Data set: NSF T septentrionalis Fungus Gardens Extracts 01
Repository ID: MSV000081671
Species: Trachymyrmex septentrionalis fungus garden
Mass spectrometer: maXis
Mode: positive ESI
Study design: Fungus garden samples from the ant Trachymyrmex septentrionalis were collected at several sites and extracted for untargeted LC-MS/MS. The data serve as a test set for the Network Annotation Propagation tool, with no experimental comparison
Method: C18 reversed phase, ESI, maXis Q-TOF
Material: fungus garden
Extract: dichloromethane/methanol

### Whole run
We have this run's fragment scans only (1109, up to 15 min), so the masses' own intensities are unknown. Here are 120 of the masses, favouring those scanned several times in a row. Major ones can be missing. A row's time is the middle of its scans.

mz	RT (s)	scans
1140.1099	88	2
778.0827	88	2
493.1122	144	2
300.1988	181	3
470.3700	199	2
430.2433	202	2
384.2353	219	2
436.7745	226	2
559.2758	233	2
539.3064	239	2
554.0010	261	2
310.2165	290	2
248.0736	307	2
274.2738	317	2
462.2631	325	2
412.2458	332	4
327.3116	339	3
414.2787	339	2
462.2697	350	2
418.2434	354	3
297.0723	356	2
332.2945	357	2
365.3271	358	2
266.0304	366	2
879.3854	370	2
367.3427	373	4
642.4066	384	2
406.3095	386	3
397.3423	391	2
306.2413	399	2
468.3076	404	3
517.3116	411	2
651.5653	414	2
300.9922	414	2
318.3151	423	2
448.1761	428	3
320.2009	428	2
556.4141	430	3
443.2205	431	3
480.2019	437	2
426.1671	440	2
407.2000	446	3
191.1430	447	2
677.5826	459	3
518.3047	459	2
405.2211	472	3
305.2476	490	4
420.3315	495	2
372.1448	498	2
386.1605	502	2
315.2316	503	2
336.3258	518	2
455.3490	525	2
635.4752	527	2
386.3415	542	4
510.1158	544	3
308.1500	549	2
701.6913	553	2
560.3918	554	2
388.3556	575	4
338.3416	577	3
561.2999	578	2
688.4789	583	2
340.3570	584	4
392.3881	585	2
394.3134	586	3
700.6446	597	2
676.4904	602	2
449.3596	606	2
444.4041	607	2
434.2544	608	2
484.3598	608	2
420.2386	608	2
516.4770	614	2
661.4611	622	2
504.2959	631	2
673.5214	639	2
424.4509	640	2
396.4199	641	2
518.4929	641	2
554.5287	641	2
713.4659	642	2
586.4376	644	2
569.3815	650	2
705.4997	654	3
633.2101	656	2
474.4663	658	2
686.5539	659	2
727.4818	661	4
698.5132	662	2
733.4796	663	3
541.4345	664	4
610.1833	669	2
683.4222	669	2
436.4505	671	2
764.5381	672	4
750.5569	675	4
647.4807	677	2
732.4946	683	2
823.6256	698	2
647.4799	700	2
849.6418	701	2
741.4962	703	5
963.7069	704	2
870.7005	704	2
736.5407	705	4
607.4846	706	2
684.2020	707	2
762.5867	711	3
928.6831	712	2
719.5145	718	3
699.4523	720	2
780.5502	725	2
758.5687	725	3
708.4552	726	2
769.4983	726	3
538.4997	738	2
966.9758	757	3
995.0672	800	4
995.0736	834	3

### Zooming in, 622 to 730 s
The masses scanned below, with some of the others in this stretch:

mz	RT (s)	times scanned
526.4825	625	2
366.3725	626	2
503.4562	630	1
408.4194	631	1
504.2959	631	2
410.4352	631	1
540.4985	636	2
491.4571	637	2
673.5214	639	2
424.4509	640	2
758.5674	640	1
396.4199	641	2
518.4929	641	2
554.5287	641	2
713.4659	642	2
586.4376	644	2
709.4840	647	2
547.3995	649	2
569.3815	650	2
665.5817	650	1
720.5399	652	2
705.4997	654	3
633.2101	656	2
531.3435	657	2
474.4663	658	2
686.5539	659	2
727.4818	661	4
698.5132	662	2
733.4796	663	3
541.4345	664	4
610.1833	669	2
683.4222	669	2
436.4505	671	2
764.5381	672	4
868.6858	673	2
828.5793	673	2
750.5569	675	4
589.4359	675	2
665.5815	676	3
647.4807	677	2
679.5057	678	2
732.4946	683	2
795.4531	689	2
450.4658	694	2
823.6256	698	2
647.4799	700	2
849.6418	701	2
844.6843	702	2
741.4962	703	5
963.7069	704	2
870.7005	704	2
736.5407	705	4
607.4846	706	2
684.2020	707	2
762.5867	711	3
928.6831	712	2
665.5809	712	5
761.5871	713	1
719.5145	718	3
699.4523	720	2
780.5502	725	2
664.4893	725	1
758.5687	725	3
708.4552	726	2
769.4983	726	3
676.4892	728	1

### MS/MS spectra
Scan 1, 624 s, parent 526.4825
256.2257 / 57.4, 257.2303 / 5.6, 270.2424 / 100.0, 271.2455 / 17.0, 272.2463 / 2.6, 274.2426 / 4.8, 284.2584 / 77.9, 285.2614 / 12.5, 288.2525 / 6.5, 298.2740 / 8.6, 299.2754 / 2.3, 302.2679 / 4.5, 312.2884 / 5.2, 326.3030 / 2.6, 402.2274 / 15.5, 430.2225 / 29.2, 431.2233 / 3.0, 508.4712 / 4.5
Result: The ion is C32H64NO4+.
Peaks: m/z 256.2257 C15H30NO2+; m/z 270.2424 C16H32NO2+; m/z 284.2584 C17H34NO2+; m/z 288.2525 C16H34NO3+; m/z 298.2740 C18H36NO2+; m/z 302.2679 C17H36NO3+; m/z 312.2884 C19H38NO2+; m/z 508.4712 C32H62NO3+ (H2O lost)

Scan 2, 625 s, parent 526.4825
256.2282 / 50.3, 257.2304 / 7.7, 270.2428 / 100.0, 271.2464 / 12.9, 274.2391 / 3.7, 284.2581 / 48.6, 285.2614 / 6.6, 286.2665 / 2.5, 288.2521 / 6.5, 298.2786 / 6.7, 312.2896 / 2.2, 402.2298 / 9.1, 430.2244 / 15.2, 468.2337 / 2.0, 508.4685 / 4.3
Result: Ion formula probably C32H64NO4+. This ion alone may not settle the call.
Peaks: m/z 270.2428 C16H32NO2+; m/z 284.2581 C17H34NO2+; m/z 288.2521 C16H34NO3+

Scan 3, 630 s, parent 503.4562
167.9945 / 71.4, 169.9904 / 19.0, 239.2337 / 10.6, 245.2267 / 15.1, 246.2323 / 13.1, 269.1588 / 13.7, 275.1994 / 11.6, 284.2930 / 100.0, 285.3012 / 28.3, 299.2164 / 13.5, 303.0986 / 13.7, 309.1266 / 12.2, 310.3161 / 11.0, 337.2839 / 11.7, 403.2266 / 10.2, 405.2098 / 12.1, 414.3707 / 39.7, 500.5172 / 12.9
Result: Ion formula probably C32H59N2O2+.

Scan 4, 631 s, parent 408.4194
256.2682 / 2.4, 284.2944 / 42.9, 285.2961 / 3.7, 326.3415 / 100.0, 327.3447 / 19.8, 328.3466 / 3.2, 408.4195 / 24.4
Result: C27H54NO+; most likely C27H53NO as [M+H]+. No structure assigned. Class: Fatty Acyls.
Peaks: m/z 284.2944 C18H38NO+; m/z 326.3415 C21H44NO+ (C6H10 lost); m/z 408.4195 precursor

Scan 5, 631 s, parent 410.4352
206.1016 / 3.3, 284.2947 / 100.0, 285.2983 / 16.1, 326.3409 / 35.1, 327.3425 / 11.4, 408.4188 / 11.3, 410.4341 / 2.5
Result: C27H56NO+; most likely C27H55NO as [M+H]+. No structure assigned. Class: Fatty Acyls.
Peaks: m/z 284.2947 C18H38NO+; m/z 326.3409 C21H44NO+ (C6H12 lost); m/z 410.4341 precursor
Possible structures for C27H55NO [M+H]+ (probability): N-nonyloctadecanamide, CCCCCCCCCCCCCCCCCC(=O)NCCCCCCCCC: 14%; N-(7-methyloctyl)octadecanamide, CCCCCCCCCCCCCCCCCC(=O)NCCCCCCC(C)C: 4%; something else: 82%

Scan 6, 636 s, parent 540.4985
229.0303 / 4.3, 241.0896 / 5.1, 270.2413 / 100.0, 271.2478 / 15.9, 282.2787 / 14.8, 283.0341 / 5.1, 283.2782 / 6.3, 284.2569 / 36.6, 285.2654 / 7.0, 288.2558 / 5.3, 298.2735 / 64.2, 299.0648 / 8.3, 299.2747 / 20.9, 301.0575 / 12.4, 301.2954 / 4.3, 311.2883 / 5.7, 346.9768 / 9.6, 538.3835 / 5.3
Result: The ion is C33H66NO4+.
Peaks: m/z 270.2413 C16H32NO2+; m/z 282.2787 C18H36NO+; m/z 284.2569 C17H34NO2+; m/z 298.2735 C18H36NO2+

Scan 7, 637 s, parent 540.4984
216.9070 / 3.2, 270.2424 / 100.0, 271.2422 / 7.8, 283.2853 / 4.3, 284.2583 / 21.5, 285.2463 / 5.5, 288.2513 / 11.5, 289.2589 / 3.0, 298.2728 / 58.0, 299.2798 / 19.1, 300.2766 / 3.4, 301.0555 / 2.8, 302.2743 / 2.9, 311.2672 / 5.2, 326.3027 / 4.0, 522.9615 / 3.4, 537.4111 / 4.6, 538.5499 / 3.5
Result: The ion is C33H66NO4+.
Peaks: m/z 270.2424 C16H32NO2+; m/z 271.2422 C20H31+; m/z 284.2583 C17H34NO2+; m/z 298.2728 C18H36NO2+

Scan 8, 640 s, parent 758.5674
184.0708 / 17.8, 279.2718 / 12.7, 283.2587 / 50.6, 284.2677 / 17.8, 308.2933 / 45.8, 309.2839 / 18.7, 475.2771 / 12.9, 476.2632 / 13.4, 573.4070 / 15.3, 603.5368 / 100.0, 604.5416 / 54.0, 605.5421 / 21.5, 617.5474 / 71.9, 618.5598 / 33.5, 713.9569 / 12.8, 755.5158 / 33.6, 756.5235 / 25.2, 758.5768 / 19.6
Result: The ion is C42H81NO8P+.
Peaks: m/z 308.2933 C20H38NO+; m/z 603.5368 C39H71O4+; m/z 604.5416 C35H75NO4P+; m/z 617.5474 C40H73O4+; m/z 618.5598 C36H77NO4P+; m/z 758.5768 precursor

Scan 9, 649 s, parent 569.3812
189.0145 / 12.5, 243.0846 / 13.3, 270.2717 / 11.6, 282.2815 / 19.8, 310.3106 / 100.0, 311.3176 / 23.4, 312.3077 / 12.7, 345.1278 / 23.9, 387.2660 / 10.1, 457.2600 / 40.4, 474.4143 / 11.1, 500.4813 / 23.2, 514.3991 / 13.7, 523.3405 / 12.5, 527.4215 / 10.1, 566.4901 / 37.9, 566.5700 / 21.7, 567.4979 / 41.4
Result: Ion formula probably C33H54NaO6+. Some main peaks are unassigned, so the spectrum may be mixed.

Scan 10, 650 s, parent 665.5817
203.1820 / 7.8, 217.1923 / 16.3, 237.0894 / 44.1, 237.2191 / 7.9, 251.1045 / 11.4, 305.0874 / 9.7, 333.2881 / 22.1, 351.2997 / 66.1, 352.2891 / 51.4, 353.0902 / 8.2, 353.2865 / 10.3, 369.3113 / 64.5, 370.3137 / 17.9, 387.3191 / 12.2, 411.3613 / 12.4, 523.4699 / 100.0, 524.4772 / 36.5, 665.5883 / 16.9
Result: C40H77N2O5+; most likely C40H76N2O5 as [M+H]+. No structure assigned.
Peaks: m/z 333.2881 C21H37N2O+; m/z 351.2997 C21H39N2O2+; m/z 369.3113 C21H41N2O3+; m/z 523.4699 C33H63O4+; m/z 665.5883 precursor
Possible structures for C40H76N2O5 [M+H]+ (probability): CCCCCCCCCCCCCC(CC(=O)NC(CCCN)C(=O)O)OC(=O)CCCCCCCCCC1CC1CCCCCC: 25%; CCCCCCCCCC=CCCCCCCCC(=O)OC(CCCCCCCC)CCCCCCC(=O)NC(CCCN)C(=O)O: 24%; something else: 51%

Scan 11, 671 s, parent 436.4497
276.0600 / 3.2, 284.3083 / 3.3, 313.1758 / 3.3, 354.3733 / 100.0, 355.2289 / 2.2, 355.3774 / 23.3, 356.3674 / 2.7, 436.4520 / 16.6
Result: The ion is C29H58NO+.
Peaks: m/z 354.3733 C23H48NO+ (C6H10 lost); m/z 436.4520 precursor
Possible structures for C29H57NO [M+H]+ (probability): N-cyclohexyl-N-methyldocosanamide, CCCCCCCCCCCCCCCCCCCCCC(=O)N(C)C1CCCCC1: 12%; CCCCCCCCCCCCCCCCCCCCCCC(=O)NC1CCCCC1 (in silico): 8%; something else: 80%

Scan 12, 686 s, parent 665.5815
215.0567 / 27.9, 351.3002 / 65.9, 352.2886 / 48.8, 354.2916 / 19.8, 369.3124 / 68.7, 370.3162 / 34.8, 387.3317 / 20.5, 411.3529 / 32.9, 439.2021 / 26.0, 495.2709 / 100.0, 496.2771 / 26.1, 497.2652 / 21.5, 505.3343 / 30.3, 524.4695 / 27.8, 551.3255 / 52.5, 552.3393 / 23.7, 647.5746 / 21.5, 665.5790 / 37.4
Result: Ion formula probably C40H77N2O5+. Some main peaks are unassigned, so the spectrum may be mixed.

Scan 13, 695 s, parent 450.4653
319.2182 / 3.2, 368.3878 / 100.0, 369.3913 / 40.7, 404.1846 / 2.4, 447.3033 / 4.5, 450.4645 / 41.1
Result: Ion formula probably C30H60NO+. A better scan would help confirm this.
Peaks: m/z 368.3878 C24H50NO+ (C6H10 lost); m/z 450.4645 precursor

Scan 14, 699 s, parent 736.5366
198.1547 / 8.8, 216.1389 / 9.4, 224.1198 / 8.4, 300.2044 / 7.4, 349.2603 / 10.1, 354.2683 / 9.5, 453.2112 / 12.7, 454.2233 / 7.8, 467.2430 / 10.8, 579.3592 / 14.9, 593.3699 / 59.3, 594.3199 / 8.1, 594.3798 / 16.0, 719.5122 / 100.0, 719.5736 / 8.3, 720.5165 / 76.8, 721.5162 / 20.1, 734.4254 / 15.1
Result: Losses from the precursor: NH3 to 719.5122.

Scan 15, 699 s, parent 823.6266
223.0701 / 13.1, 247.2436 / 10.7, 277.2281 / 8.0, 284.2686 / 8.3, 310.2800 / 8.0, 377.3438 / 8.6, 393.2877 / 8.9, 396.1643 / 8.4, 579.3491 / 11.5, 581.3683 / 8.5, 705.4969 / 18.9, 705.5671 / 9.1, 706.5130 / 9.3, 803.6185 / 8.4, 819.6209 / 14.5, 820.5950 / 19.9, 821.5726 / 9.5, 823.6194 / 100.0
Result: Losses from the precursor: HF to 803.6185.

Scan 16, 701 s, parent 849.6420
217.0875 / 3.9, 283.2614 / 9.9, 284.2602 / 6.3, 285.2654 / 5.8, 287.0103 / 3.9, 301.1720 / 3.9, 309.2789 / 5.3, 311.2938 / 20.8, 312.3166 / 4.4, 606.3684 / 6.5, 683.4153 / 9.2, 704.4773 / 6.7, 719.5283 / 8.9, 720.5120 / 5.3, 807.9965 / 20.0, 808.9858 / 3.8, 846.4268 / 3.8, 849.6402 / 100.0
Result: Ion formula probably C48H90NaO10+. This ion alone may not settle the call.

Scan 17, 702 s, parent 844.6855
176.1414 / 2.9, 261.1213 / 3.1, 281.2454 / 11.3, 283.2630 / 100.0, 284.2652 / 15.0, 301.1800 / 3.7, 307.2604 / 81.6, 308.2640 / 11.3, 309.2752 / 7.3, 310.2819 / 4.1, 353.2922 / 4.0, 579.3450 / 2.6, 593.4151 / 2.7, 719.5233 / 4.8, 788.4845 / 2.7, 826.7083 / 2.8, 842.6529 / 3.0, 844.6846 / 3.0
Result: Ion formula probably C48H94NO10+. A better scan would help confirm this.

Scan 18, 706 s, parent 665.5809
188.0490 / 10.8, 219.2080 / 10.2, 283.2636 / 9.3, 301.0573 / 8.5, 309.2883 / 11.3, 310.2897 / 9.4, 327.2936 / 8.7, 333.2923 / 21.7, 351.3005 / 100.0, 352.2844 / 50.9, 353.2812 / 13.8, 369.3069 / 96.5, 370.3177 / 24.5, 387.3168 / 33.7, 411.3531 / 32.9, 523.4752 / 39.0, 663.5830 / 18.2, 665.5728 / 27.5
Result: Ion formula probably C40H77N2O5+.

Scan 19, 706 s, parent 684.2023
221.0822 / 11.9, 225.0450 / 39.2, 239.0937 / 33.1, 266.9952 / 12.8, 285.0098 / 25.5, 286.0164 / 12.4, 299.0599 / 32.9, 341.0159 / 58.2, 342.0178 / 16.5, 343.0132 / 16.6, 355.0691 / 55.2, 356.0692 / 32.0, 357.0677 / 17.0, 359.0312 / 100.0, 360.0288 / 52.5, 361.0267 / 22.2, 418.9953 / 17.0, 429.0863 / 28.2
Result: Likely siloxane background ion.

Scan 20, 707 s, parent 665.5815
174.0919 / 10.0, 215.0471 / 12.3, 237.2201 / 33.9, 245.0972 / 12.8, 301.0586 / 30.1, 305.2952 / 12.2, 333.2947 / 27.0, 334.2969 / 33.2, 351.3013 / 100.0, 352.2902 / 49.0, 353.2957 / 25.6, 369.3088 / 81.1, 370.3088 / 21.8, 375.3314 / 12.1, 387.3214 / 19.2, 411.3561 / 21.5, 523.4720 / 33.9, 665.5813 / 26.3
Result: C40H77N2O5+; most likely C40H76N2O5 as [M+H]+. No structure assigned.
Peaks: m/z 174.0919 C11H12NO+; m/z 237.2201 C16H29O+; m/z 305.2952 C20H37N2+; m/z 334.2969 C21H38N2O+•; m/z 351.3013 C21H39N2O2+; m/z 353.2957 C24H37N2+; m/z 387.3214 C21H43N2O4+; m/z 411.3561 C24H47N2O3+; m/z 523.4720 C33H63O4+; m/z 665.5813 precursor
Possible structures for C40H76N2O5 [M+H]+ (probability): CCCCCCCCCCCCCC(CC(=O)NC(CCCN)C(=O)O)OC(=O)CCCCCCCCCC1CC1CCCCCC: 21%; CCCCCCCCCC=CCCCCCCCC(=O)OC(CCCCCCCC)CCCCCCC(=O)NC(CCCN)C(=O)O: 18%; something else: 61%

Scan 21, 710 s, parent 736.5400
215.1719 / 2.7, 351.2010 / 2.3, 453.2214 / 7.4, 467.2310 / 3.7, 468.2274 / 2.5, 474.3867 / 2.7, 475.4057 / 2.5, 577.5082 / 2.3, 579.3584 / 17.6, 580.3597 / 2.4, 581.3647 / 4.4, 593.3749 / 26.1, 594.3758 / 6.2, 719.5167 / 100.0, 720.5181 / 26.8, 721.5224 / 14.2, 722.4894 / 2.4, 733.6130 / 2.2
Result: Best formula C44H76NO4P as [M+Na]+; not identified further.
Peaks: m/z 579.3584 C34H53NaO4P+; m/z 593.3749 C35H55NaO4P+; m/z 719.5167 C44H73NaO4P+ (NH3 lost)

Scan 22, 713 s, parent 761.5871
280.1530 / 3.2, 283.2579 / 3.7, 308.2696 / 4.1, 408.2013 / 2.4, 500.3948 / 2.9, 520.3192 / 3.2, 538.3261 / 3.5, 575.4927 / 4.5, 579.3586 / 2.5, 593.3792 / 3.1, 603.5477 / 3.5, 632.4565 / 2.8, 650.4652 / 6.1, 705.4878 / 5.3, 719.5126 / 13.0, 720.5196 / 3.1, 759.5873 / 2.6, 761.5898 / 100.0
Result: Ion formula probably C44H82NaO8+. This ion alone may not settle the call.

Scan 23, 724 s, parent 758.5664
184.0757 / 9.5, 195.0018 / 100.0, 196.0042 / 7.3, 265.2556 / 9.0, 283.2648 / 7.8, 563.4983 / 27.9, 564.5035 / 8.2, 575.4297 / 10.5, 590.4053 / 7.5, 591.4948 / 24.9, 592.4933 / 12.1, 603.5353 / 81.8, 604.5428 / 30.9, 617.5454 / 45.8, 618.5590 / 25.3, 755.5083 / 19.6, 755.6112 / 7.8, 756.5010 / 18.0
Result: Ion formula probably C42H81NO8P+.

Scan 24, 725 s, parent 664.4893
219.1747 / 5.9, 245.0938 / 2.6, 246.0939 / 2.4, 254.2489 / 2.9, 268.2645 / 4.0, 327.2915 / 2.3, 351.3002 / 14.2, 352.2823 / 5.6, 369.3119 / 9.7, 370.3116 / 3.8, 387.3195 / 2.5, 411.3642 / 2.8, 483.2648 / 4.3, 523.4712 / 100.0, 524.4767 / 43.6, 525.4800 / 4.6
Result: [M+H]+ of PE 30:0, C35H70NO8P (rule-based lipid annotation).
Peaks: m/z 219.1747 C15H23O+; m/z 268.2645 C17H34NO+; m/z 523.4712 C33H63O4+

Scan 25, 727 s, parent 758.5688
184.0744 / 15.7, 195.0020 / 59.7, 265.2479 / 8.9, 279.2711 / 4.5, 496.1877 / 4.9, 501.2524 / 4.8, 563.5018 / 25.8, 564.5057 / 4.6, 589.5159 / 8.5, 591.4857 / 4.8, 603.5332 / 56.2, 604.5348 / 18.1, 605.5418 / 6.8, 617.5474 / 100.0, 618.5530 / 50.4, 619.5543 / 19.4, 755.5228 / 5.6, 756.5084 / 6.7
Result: The ion is C42H81NO8P+.
Peaks: m/z 563.5018 C36H67O4+; m/z 589.5159 C38H69O4+; m/z 603.5332 C39H71O4+; m/z 617.5474 C40H73O4+

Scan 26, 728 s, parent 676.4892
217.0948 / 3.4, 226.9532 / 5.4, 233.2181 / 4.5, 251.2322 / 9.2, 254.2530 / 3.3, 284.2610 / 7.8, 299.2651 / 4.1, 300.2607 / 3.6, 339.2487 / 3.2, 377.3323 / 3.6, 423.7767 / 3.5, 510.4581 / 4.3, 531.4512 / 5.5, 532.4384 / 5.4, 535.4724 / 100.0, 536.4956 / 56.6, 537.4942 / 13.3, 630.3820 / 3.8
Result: [M+H]+ of PE 31:1, C36H70NO8P (rule-based lipid annotation).
Peaks: m/z 531.4512 C31H64O4P+; m/z 535.4724 C34H63O4+

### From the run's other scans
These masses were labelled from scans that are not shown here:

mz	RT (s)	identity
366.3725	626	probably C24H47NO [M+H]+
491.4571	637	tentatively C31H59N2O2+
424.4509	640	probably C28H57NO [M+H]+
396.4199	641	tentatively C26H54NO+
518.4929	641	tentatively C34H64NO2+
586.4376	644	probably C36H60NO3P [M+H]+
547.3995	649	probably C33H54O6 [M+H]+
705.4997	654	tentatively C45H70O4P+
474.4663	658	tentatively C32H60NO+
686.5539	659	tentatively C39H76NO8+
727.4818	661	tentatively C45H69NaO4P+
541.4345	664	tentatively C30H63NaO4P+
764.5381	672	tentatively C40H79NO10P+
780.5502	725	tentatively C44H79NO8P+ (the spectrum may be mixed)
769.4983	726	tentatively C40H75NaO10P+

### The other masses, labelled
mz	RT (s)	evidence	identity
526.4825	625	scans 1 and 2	C32H64NO4+
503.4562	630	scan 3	tentatively C32H59N2O2+
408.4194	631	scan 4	probably C27H53NO [M+H]+
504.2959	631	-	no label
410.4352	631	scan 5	probably C27H55NO [M+H]+
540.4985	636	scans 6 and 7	C33H66NO4+
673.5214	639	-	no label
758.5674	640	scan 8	C42H81NO8P+
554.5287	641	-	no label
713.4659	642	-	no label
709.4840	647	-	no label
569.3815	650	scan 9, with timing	probably [M+Na]+ of the molecule that gives 547.3995 (C33H54O6)
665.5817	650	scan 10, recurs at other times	probably C40H76N2O5 [M+H]+ (perhaps background, or a peak's tail)
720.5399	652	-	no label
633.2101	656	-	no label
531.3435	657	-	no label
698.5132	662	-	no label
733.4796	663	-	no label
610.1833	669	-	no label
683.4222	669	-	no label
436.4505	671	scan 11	C29H58NO+
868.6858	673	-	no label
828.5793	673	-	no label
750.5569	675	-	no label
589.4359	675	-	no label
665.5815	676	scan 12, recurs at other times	tentatively C40H77N2O5+ (the spectrum may be mixed) (perhaps background, or a peak's tail)
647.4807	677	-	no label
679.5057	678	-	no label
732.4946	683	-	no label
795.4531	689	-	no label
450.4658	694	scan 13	tentatively C30H60NO+
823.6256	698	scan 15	no label
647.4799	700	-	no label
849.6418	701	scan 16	tentatively C48H90NaO10+
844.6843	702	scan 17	tentatively C48H94NO10+
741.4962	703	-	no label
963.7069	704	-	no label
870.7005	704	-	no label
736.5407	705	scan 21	probably C44H76NO4P [M+Na]+
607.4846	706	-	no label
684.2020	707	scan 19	probably a siloxane background ion
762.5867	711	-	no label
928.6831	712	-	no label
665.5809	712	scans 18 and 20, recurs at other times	probably C40H76N2O5 [M+H]+ (perhaps background, or a peak's tail)
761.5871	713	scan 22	tentatively C44H82NaO8+
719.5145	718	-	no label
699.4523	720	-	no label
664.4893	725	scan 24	PE 30:0, C35H70NO8P [M+H]+
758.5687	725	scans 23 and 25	tentatively C42H81NO8P+
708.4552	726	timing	probably [M+2Na-H]+ of the molecule that gives 664.4893 (PE 30:0)
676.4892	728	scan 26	PE 31:1, C36H70NO8P [M+H]+

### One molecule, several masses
- At 649 s, 2 masses probably come from one molecule, C33H54O6: 547.3995 [M+H]+ and 569.3815 [M+Na]+.
- At 725 s, 2 masses probably come from one molecule, PE 30:0 (C35H70NO8P): 664.4893 [M+H]+ and 708.4552 [M+2Na-H]+.